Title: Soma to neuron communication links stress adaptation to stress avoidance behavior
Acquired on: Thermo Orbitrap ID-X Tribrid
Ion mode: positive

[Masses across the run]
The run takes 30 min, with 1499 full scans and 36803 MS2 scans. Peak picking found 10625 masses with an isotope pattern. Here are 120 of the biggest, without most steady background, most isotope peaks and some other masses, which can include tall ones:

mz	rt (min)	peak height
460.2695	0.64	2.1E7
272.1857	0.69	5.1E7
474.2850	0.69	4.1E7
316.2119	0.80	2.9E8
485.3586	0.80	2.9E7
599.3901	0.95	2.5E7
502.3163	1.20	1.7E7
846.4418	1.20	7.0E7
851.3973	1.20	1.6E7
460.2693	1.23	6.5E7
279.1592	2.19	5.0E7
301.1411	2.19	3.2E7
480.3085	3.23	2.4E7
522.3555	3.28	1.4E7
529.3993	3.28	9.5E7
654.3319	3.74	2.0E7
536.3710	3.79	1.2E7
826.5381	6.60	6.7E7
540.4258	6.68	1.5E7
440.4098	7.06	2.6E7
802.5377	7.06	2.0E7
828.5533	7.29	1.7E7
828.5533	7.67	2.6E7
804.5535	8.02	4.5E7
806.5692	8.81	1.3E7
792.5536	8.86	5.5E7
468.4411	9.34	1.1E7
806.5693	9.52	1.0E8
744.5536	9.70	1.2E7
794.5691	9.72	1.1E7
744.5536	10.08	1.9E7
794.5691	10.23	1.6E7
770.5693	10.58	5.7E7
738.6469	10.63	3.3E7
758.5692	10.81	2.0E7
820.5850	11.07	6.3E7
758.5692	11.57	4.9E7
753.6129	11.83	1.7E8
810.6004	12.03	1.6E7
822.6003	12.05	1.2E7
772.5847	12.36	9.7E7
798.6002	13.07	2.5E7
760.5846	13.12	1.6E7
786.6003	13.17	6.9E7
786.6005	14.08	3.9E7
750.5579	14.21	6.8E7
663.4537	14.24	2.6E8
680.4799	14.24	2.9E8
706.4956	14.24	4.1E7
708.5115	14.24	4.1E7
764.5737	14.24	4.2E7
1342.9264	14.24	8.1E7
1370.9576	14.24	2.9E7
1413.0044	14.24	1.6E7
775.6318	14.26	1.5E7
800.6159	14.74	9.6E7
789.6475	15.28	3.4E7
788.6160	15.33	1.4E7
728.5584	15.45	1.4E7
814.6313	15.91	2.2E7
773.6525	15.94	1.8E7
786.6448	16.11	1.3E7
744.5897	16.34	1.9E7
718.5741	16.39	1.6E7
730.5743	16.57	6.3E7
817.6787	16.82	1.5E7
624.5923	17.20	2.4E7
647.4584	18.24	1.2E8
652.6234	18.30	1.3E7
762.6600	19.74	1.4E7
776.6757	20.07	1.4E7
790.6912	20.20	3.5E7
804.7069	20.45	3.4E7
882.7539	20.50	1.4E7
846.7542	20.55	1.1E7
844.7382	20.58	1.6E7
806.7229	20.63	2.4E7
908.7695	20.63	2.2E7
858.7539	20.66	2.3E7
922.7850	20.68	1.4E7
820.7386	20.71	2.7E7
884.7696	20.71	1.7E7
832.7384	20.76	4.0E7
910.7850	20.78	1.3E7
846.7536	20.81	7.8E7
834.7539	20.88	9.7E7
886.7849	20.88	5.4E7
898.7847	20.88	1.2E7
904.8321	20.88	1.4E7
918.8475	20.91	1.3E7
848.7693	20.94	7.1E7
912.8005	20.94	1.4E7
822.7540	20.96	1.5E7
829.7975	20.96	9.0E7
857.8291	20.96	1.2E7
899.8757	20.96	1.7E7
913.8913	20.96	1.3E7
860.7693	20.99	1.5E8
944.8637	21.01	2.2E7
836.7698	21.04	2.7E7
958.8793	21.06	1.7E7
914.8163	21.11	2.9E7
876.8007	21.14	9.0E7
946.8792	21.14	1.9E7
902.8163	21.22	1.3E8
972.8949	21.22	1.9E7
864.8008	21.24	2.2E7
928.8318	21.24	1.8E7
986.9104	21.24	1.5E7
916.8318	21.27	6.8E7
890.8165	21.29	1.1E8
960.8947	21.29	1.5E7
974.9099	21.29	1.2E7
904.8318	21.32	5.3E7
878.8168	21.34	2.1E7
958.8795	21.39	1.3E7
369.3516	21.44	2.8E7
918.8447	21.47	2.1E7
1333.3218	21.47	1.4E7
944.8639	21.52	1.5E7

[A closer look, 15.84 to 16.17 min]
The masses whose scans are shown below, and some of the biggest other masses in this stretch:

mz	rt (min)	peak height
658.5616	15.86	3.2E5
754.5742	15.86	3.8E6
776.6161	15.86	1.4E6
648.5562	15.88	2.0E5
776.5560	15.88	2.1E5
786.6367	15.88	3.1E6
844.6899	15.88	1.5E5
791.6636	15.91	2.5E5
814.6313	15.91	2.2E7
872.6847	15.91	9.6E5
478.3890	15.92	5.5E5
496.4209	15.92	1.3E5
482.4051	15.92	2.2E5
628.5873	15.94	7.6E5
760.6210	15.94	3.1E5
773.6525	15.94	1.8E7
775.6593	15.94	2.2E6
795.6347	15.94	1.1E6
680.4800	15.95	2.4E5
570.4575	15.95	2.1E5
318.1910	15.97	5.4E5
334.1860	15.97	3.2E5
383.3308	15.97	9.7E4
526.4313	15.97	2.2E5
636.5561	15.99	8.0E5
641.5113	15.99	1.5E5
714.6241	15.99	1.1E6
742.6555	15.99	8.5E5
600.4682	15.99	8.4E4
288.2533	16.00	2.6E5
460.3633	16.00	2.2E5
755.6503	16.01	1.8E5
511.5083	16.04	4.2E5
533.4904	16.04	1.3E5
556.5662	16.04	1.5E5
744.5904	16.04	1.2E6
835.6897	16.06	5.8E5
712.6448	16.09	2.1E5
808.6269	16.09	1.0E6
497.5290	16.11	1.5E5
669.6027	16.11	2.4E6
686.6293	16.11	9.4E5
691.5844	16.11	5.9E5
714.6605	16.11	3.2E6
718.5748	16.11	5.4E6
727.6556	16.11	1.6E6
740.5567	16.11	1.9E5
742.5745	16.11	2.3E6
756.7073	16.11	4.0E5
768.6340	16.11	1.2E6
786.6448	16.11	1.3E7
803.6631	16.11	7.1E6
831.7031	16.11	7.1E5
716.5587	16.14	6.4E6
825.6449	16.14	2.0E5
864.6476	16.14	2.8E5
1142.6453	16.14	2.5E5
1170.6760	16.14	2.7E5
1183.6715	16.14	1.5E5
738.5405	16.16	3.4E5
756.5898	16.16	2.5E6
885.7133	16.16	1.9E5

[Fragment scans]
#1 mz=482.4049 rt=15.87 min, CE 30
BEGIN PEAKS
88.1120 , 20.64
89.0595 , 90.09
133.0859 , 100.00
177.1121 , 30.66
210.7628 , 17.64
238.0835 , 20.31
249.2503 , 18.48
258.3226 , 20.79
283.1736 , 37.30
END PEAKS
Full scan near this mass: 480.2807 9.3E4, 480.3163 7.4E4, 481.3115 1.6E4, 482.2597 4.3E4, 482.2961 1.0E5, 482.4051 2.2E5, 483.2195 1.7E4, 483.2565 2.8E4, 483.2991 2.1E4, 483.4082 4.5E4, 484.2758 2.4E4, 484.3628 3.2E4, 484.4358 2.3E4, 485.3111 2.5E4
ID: The ion is C25H56NO7+. Confidence 0.98. Class: Organooxygen compounds.

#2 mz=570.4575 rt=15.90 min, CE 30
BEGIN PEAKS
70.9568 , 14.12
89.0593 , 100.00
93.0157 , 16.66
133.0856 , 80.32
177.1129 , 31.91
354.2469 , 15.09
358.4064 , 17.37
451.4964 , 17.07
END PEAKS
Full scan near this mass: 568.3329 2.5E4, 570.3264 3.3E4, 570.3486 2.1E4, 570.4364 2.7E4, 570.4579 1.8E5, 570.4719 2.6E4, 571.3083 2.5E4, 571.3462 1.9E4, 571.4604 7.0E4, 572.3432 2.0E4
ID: Ion C29H64NO9+, likely [M+NH4]+ of C29H60O9; structure open. Confidence 0.91. Class: Organooxygen compounds.
Assigned peaks:
  89.0593 = C4H9O2+
  133.0856 = C6H13O3+
  177.1129 = C8H17O4+
Possible structures for C29H60O9 [M+NH4]+ (probability):
  CCCCCCCCCCCC(C)OCCOCCOCCOCCOCCOCCOCCOCCO (0.26)
  CCCCCCCCCCCCCOCCOCCOCCOCCOCCOCCOCCOCCO (0.14)
  CCCCCCCCCCC(CC)OCCOCCOCCOCCOCCOCCOCCOCCO (in silico) (0.04)
  CCCCCCC(CCCCCC)OCCOCCOCCOCCOCCOCCOCCOCCO (in silico) (0.03)
  other (0.53)

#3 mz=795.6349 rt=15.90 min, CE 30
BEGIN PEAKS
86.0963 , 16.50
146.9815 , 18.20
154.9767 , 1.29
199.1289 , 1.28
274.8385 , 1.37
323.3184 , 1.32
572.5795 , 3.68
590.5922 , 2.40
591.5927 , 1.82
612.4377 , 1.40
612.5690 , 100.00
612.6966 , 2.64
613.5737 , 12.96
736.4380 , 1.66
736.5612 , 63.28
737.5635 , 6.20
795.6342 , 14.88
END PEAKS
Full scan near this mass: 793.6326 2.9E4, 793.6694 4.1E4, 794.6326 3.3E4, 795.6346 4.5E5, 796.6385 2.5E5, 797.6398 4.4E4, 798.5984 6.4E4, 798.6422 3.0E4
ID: Ion C44H89N2NaO6P+, likely [M+Na]+ of C44H89N2O6P; structure open. Confidence 0.77. Class: Sphingolipids.
Assigned peaks:
  86.0963 = C5H12N+
  146.9815 = C2H5NaO4P+
  736.5612 = C41H80NNaO6P+
  795.6342 = C44H89N2NaO6P+ (precursor)

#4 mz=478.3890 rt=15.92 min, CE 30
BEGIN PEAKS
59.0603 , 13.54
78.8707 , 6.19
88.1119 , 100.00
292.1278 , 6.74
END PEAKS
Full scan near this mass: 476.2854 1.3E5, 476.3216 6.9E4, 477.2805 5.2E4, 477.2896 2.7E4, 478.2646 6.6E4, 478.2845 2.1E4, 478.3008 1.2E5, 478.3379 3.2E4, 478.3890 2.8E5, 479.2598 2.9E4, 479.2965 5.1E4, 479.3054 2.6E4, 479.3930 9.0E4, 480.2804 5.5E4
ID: The ion is C29H52NO4+. Confidence 0.92. Class: Steroids and steroid derivatives.
Assigned peaks:
  88.1119 = C5H14N+

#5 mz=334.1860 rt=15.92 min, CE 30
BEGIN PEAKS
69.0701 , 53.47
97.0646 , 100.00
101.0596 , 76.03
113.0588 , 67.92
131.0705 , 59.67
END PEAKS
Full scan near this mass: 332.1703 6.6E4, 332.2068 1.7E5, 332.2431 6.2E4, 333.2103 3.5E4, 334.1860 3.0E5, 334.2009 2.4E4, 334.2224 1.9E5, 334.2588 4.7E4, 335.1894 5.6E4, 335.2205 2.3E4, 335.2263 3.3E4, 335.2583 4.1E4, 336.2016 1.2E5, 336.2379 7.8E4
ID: The ion is C15H28NO7+. Confidence 0.91.
Assigned peaks:
  69.0701 = C5H9+
  97.0646 = C6H9O+
  101.0596 = C5H9O2+
  113.0588 = C6H9O2+
  131.0705 = C6H11O3+

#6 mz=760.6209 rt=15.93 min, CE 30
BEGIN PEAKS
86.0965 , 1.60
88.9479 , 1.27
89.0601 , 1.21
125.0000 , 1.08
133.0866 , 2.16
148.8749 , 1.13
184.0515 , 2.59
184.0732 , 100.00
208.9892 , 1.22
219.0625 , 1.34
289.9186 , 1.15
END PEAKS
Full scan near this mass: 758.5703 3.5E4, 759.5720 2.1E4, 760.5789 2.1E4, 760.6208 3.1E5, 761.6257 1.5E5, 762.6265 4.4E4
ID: Lipid: PC O-35:1 (C43H86NO7P, [M+H]+). Only the total of carbons and double bonds is known.
Assigned peaks:
  184.0732 = C5H15NO4P+

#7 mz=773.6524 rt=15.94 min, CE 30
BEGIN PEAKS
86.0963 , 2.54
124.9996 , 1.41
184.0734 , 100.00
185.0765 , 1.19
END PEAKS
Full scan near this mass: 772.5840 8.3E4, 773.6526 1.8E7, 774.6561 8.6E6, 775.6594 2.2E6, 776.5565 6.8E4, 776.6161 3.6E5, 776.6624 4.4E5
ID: Elutes with scan 3, and together they fit one molecule, C44H89N2O6P, as [M+Na]+ there and [M+H]+ here. [M+H]+ of SM 39:1;O2, C44H89N2O6P. Confidence 0.97.
Assigned peaks:
  184.0734 = C5H15NO4P+

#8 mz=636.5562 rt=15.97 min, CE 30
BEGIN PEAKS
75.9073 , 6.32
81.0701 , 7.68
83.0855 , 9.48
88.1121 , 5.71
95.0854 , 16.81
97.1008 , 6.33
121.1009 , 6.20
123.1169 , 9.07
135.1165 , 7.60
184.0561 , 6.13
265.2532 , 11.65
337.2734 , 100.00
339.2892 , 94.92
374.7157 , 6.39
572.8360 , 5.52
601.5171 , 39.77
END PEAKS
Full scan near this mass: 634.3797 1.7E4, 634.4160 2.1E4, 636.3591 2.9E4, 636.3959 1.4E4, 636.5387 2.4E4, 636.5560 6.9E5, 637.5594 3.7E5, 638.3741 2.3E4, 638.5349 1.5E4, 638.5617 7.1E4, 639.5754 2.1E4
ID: Fragments are those of a diacylglycerol. Mass fits DG 18:1_18:2, C39H70O5, as [M+NH4]+.
Assigned peaks:
  81.0701 = C6H9+
  83.0855 = C6H11+
  88.1121 = C5H14N+
  95.0854 = C7H11+
  97.1008 = C7H13+
  121.1009 = C9H13+
  123.1169 = C9H15+
  135.1165 = C10H15+
  337.2734 = C21H37O3+
  339.2892 = C21H39O3+
  601.5171 = C39H69O4+

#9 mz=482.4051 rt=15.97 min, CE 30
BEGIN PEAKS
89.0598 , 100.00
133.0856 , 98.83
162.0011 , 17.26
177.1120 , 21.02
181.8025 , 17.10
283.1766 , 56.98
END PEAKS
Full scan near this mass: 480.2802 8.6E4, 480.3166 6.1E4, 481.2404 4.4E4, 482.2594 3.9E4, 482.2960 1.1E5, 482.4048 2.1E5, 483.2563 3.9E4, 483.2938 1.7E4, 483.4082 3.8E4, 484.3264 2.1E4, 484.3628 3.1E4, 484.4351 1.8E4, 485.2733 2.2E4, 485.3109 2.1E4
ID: Ion C25H56NO7+, likely [M+NH4]+ of C25H52O7; structure open. Confidence 0.92. Class: Organooxygen compounds.
Possible structures for C25H52O7 [M+NH4]+ (probability):
  CCCCCCCCCCCCCOCCOCCOCCOCCOCCOCCO (0.28)
  CCCCCCCCCCCC(C)OCCOCCOCCOCCOCCOCCO (in silico) (0.06)
  other (0.66)

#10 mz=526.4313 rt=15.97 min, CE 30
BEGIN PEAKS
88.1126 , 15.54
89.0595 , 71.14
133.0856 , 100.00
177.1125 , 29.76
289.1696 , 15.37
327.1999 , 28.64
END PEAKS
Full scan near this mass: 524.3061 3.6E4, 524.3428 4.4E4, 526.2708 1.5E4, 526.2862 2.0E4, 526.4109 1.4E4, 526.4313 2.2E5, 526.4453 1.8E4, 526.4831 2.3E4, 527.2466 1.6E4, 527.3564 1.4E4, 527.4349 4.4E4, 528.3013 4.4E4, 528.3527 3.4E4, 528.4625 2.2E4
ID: Ion C27H60NO8+, likely [M+NH4]+ of C27H56O8; structure open. Confidence 0.97. Class: Organooxygen compounds.
Assigned peaks:
  327.1999 = C14H31O8+
Possible structures for C27H56O8 [M+NH4]+ (probability):
  CCCCCCCCCCCCCOCCOCCOCCOCCOCCOCCOCCO (0.19)
  CCCCCCCCCCCC(C)OCCOCCOCCOCCOCCOCCOCCO (in silico) (0.10)
  other (0.71)

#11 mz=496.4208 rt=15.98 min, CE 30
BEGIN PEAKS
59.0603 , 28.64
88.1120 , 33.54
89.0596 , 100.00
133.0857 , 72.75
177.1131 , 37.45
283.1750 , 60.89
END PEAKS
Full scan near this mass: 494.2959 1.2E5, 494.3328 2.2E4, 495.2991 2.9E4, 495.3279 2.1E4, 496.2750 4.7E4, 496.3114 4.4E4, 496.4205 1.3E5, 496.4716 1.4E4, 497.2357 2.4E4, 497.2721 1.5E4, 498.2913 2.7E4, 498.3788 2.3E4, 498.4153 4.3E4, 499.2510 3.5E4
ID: The ion is C26H58NO7+. Confidence 0.92.
Assigned peaks:
  283.1750 = C12H27O7+

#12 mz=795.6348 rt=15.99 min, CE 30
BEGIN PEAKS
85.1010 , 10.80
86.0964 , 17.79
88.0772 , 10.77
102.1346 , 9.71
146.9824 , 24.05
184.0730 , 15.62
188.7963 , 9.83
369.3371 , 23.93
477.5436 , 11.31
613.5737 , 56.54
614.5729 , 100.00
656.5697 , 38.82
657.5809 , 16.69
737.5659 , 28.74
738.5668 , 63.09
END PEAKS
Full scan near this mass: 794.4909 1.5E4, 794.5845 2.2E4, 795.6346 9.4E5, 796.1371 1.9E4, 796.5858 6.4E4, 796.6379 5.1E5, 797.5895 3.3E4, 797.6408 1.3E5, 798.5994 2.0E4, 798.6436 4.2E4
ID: Comes out with scan 7, and the two masses fit one molecule, C44H89N2O6P, as [M+H]+ there and [M+Na]+ here. That would make the ion C44H89N2NaO6P+.
Assigned peaks:
  85.1010 = C6H13+
  86.0964 = C5H12N+
  146.9824 = C2H5NaO4P+
  656.5697 = C37H80NNaO4P+

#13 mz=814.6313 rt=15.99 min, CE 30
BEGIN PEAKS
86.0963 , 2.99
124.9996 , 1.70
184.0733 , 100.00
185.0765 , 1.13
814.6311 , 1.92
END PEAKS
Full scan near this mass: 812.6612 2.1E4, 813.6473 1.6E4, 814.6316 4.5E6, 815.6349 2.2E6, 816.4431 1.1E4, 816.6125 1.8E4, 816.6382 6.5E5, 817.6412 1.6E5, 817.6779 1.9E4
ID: Ion C46H89NO8P+, likely [M+H]+ of C46H88NO8P; structure open. Confidence 1.00. Class: Glycerophospholipids.
Assigned peaks:
  184.0733 = C5H15NO4P+
  814.6311 = C46H89NO8P+ (precursor)

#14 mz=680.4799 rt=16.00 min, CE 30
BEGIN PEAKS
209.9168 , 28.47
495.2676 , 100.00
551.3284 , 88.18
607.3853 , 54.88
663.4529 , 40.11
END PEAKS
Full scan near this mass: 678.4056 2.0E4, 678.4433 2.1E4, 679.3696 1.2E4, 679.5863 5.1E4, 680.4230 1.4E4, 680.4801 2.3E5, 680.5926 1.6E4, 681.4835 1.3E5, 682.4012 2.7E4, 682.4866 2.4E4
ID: Ion formula probably C42H67NO4P+. This scan alone may not settle the call.

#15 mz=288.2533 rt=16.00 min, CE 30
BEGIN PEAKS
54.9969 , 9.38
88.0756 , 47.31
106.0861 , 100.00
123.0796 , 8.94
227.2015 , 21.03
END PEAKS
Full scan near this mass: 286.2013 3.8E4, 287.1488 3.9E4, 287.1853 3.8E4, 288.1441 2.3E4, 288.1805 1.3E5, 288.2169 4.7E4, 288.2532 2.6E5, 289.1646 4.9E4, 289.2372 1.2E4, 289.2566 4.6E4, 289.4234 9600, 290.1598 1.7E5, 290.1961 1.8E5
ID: Lauryl diethanolamide, CCCCCCCCCCCC(=O)N(CCO)CCO or a close isomer (C16H33NO3, [M+H]+). Confidence 0.99. Class: Fatty Acyls.
Assigned peaks:
  88.0756 = C4H10NO+
  106.0861 = C4H12NO2+
  123.0796 = C8H11O+
Possible structures for C16H33NO3 [M+H]+ (probability):
  Lauryl diethanolamide, CCCCCCCCCCCC(=O)N(CCO)CCO (0.16)
  other (0.84)

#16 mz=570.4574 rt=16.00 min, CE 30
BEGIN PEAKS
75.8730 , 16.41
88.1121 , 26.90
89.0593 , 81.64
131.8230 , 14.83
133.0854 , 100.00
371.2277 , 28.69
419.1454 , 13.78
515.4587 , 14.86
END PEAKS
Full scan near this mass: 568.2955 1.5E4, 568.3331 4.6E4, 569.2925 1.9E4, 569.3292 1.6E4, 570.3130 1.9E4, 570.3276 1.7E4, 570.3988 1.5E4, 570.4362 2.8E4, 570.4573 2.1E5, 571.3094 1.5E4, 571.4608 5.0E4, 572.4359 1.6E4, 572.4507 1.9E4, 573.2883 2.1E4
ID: The ion is C29H64NO9+. Confidence 0.97. Class: Organooxygen compounds.
Assigned peaks:
  89.0593 = C4H9O2+
  133.0854 = C6H13O3+
  371.2277 = C16H35O9+

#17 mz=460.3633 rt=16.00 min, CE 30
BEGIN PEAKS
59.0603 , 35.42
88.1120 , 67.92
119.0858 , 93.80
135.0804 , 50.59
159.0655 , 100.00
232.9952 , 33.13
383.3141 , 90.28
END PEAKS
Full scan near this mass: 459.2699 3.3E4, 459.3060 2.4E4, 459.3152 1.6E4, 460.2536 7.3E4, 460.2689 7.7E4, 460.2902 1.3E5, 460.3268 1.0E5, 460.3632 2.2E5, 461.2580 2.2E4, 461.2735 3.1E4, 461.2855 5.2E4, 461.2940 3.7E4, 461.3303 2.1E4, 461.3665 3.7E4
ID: The ion is C25H50NO6+. Confidence 0.96.
Assigned peaks:
  119.0858 = C9H11+
  135.0804 = C9H11O+
  159.0655 = C7H11O4+
  383.3141 = C23H43O4+

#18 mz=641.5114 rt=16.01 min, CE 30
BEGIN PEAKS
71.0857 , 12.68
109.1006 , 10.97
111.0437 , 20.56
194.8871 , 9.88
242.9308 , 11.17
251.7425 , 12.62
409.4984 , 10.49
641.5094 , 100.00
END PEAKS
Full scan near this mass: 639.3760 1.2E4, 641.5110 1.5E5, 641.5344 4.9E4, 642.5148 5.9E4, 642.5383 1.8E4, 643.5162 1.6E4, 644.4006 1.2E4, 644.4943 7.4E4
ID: Appears at about the same time as scan 8, and together they fit one molecule, C39H70O5, as [M+NH4]+ there and [M+Na]+ here. The ion is then C39H70NaO5+.
Assigned peaks:
  71.0857 = C5H11+
  109.1006 = C8H13+
  111.0437 = C6H7O2+
  641.5094 = C39H70NaO5+ (precursor)

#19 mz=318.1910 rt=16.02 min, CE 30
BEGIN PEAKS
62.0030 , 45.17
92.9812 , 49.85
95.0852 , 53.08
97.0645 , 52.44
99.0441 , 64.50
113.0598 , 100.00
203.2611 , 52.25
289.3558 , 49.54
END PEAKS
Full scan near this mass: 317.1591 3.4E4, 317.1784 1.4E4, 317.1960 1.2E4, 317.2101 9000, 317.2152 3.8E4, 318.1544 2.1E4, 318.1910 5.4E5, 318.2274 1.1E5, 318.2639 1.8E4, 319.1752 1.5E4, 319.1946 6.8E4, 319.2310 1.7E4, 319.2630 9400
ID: The ion is C15H28NO6+. This scan alone may not settle the call. Confidence 0.97.
Assigned peaks:
  95.0852 = C7H11+
  97.0645 = C6H9O+
  99.0441 = C5H7O2+
  113.0598 = C6H9O2+

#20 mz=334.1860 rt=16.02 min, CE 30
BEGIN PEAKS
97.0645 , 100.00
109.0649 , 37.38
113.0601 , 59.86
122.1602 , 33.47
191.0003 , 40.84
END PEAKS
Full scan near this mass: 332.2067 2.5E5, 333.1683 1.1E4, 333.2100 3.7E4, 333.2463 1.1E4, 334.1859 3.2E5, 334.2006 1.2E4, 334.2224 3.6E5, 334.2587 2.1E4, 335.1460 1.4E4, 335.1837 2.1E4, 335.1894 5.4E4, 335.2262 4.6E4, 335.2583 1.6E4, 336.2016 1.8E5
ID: Ion C15H28NO7+, likely [M+NH4]+ of C15H24O7; structure open. This scan alone may not settle the call. Confidence 0.75. The spectrum may be mixed.
Assigned peaks:
  97.0645 = C6H9O+
  109.0649 = C7H9O+
  113.0601 = C6H9O2+

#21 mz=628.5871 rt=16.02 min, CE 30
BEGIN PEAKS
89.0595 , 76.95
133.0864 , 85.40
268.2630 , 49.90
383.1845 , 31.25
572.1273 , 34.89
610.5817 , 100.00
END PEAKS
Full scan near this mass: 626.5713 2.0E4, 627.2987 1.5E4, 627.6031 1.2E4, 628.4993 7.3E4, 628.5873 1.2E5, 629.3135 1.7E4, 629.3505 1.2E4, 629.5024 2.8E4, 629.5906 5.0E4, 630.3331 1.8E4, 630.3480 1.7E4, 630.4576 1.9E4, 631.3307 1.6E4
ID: Ion formula probably C38H78NO5+. Confidence 0.89. Class: Sphingolipids.
Assigned peaks:
  268.2630 = C17H34NO+

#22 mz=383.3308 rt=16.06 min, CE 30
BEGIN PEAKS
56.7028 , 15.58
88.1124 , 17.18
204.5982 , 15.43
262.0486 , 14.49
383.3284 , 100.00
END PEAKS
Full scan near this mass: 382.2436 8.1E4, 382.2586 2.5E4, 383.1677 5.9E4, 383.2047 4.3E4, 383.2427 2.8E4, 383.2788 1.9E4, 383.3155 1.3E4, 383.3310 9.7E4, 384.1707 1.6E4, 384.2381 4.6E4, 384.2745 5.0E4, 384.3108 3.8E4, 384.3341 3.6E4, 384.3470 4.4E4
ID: Ion formula probably C27H43O+. This scan alone may not settle the call. The spectrum may be mixed.

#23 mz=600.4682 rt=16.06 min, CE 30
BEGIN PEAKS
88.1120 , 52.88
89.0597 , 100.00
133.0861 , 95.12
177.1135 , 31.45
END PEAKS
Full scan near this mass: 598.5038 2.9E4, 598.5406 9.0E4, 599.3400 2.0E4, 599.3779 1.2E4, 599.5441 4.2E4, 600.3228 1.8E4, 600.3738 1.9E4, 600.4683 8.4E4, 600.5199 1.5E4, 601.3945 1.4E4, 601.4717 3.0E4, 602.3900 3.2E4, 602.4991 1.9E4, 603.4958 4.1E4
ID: Ion formula probably C30H66NO10+. Confidence 0.89. Class: Organooxygen compounds.
Assigned peaks:
  89.0597 = C4H9O2+
  133.0861 = C6H13O3+

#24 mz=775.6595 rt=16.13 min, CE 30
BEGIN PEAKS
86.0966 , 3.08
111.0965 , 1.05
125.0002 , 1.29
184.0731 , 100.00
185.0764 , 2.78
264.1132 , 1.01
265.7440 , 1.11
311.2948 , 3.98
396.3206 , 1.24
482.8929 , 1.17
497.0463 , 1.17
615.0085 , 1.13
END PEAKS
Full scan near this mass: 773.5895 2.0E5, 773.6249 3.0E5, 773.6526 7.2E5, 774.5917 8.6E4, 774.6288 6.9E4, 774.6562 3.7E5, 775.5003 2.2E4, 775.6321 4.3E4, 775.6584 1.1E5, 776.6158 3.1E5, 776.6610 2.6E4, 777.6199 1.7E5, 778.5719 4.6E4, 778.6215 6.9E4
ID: Likely the lipid SM 39:1;O2 (C44H89N2O6P, [M+H]+). What was isolated is the M+2 isotope of that ion. Confidence 0.75.

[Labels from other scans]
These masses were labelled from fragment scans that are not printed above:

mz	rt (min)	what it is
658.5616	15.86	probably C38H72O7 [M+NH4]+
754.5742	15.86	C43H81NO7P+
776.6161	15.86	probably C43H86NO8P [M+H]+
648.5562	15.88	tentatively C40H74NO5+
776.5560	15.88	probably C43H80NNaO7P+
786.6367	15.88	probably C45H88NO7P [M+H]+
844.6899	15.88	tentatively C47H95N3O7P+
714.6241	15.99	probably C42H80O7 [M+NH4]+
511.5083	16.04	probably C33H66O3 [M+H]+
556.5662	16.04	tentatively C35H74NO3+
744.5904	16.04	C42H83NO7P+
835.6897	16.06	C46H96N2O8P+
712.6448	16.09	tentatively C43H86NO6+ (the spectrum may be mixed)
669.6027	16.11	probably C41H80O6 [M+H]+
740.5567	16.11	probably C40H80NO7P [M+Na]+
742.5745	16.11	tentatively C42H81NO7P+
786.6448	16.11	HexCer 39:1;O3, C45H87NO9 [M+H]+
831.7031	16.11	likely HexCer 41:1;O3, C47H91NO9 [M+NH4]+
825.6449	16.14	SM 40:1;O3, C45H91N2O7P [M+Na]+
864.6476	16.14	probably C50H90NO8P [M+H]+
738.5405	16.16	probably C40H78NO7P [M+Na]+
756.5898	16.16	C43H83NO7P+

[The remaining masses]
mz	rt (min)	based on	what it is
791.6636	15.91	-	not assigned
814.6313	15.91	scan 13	probably C46H88NO8P [M+H]+
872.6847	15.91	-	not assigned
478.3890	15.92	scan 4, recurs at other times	C29H52NO4+ (perhaps background, or a peak's tail)
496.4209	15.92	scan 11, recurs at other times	C26H58NO7+ (perhaps background, or a peak's tail)
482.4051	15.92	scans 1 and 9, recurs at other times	probably C25H52O7 [M+NH4]+ (perhaps background, or a peak's tail)
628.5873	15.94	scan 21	tentatively C38H78NO5+
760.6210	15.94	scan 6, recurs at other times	PC O-35:1, C43H86NO7P [M+H]+ (perhaps background, or a peak's tail)
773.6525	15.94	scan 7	SM 39:1;O2, C44H89N2O6P [M+H]+
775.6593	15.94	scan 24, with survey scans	probably an isotope peak of 773.6525
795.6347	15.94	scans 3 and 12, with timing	probably [M+Na]+ of the molecule that gives 773.6525 (SM 39:1;O2)
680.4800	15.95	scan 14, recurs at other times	tentatively C42H67NO4P+ (perhaps background, or a peak's tail)
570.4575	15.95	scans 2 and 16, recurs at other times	probably C29H60O9 [M+NH4]+ (perhaps background, or a peak's tail)
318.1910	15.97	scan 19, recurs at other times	probably C15H28NO6+ (perhaps background, or a peak's tail)
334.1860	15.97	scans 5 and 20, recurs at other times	probably C15H24O7 [M+NH4]+ (the spectrum may be mixed) (perhaps background, or a peak's tail)
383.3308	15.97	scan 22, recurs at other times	tentatively C27H43O+ (the spectrum may be mixed) (perhaps background, or a peak's tail)
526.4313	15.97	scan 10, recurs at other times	probably C27H56O8 [M+NH4]+ (perhaps background, or a peak's tail)
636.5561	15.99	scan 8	DG 18:1_18:2, C39H70O5 [M+NH4]+
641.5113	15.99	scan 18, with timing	probably [M+Na]+ of the molecule that gives 636.5561 (DG 18:1_18:2)
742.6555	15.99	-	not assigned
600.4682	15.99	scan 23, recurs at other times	tentatively C30H66NO10+ (perhaps background, or a peak's tail)
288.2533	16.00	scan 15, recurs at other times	Lauryl diethanolamide or an isomer, C16H33NO3 [M+H]+, usually a lab contaminant (perhaps background, or a peak's tail)
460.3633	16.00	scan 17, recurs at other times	C25H50NO6+ (perhaps background, or a peak's tail)
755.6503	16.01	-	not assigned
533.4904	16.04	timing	probably [M+Na]+ of the molecule that gives 511.5083 (C33H66O3)
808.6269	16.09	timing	probably [M+Na]+ of the molecule that gives 786.6448 (HexCer 39:1;O3)
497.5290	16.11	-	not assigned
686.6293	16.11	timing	probably [M+NH4]+ of the molecule that gives 669.6027 (C41H80O6)
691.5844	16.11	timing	probably [M+Na]+ of the molecule that gives 669.6027 (C41H80O6)
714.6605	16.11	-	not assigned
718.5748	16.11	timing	probably [M+H]+ of the molecule that gives 740.5567 (C40H80NO7P)
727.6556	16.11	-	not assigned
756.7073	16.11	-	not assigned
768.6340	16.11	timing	probably [M+H-H2O]+ of the molecule that gives 786.6448 (HexCer 39:1;O3)
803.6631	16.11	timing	probably [M+H]+ of the molecule that gives 825.6449 (SM 40:1;O3)
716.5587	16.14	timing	probably [M+H]+ of the molecule that gives 738.5405 (C40H78NO7P)
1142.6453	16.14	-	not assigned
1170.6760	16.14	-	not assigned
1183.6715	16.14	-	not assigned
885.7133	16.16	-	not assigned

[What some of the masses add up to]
- At 15.94 min, 2 masses probably come from one molecule, SM 39:1;O2 (C44H89N2O6P): 773.6525 [M+H]+ and 795.6347 [M+Na]+.
- At 15.99 min, 2 masses probably come from one molecule, DG 18:1_18:2 (C39H70O5): 636.5561 [M+NH4]+ and 641.5113 [M+Na]+.
- At 16.04 min, 2 masses probably come from one molecule, C33H66O3: 511.5083 [M+H]+ and 533.4904 [M+Na]+.
- At 16.11 min, 3 masses probably come from one molecule, HexCer 39:1;O3 (C45H87NO9): 786.6448 [M+H]+, 808.6269 [M+Na]+ and 768.6340 [M+H-H2O]+.
- At 16.11 min, 3 masses probably come from one molecule, C41H80O6: 669.6027 [M+H]+, 691.5844 [M+Na]+ and 686.6293 [M+NH4]+.
- At 16.11 min, 2 masses probably come from one molecule, C40H80NO7P: 740.5567 [M+Na]+ and 718.5748 [M+H]+.
- At 16.14 min, 2 masses probably come from one molecule, SM 40:1;O3 (C45H91N2O7P): 825.6449 [M+Na]+ and 803.6631 [M+H]+.
- At 16.16 min, 2 masses probably come from one molecule, C40H78NO7P: 738.5405 [M+Na]+ and 716.5587 [M+H]+.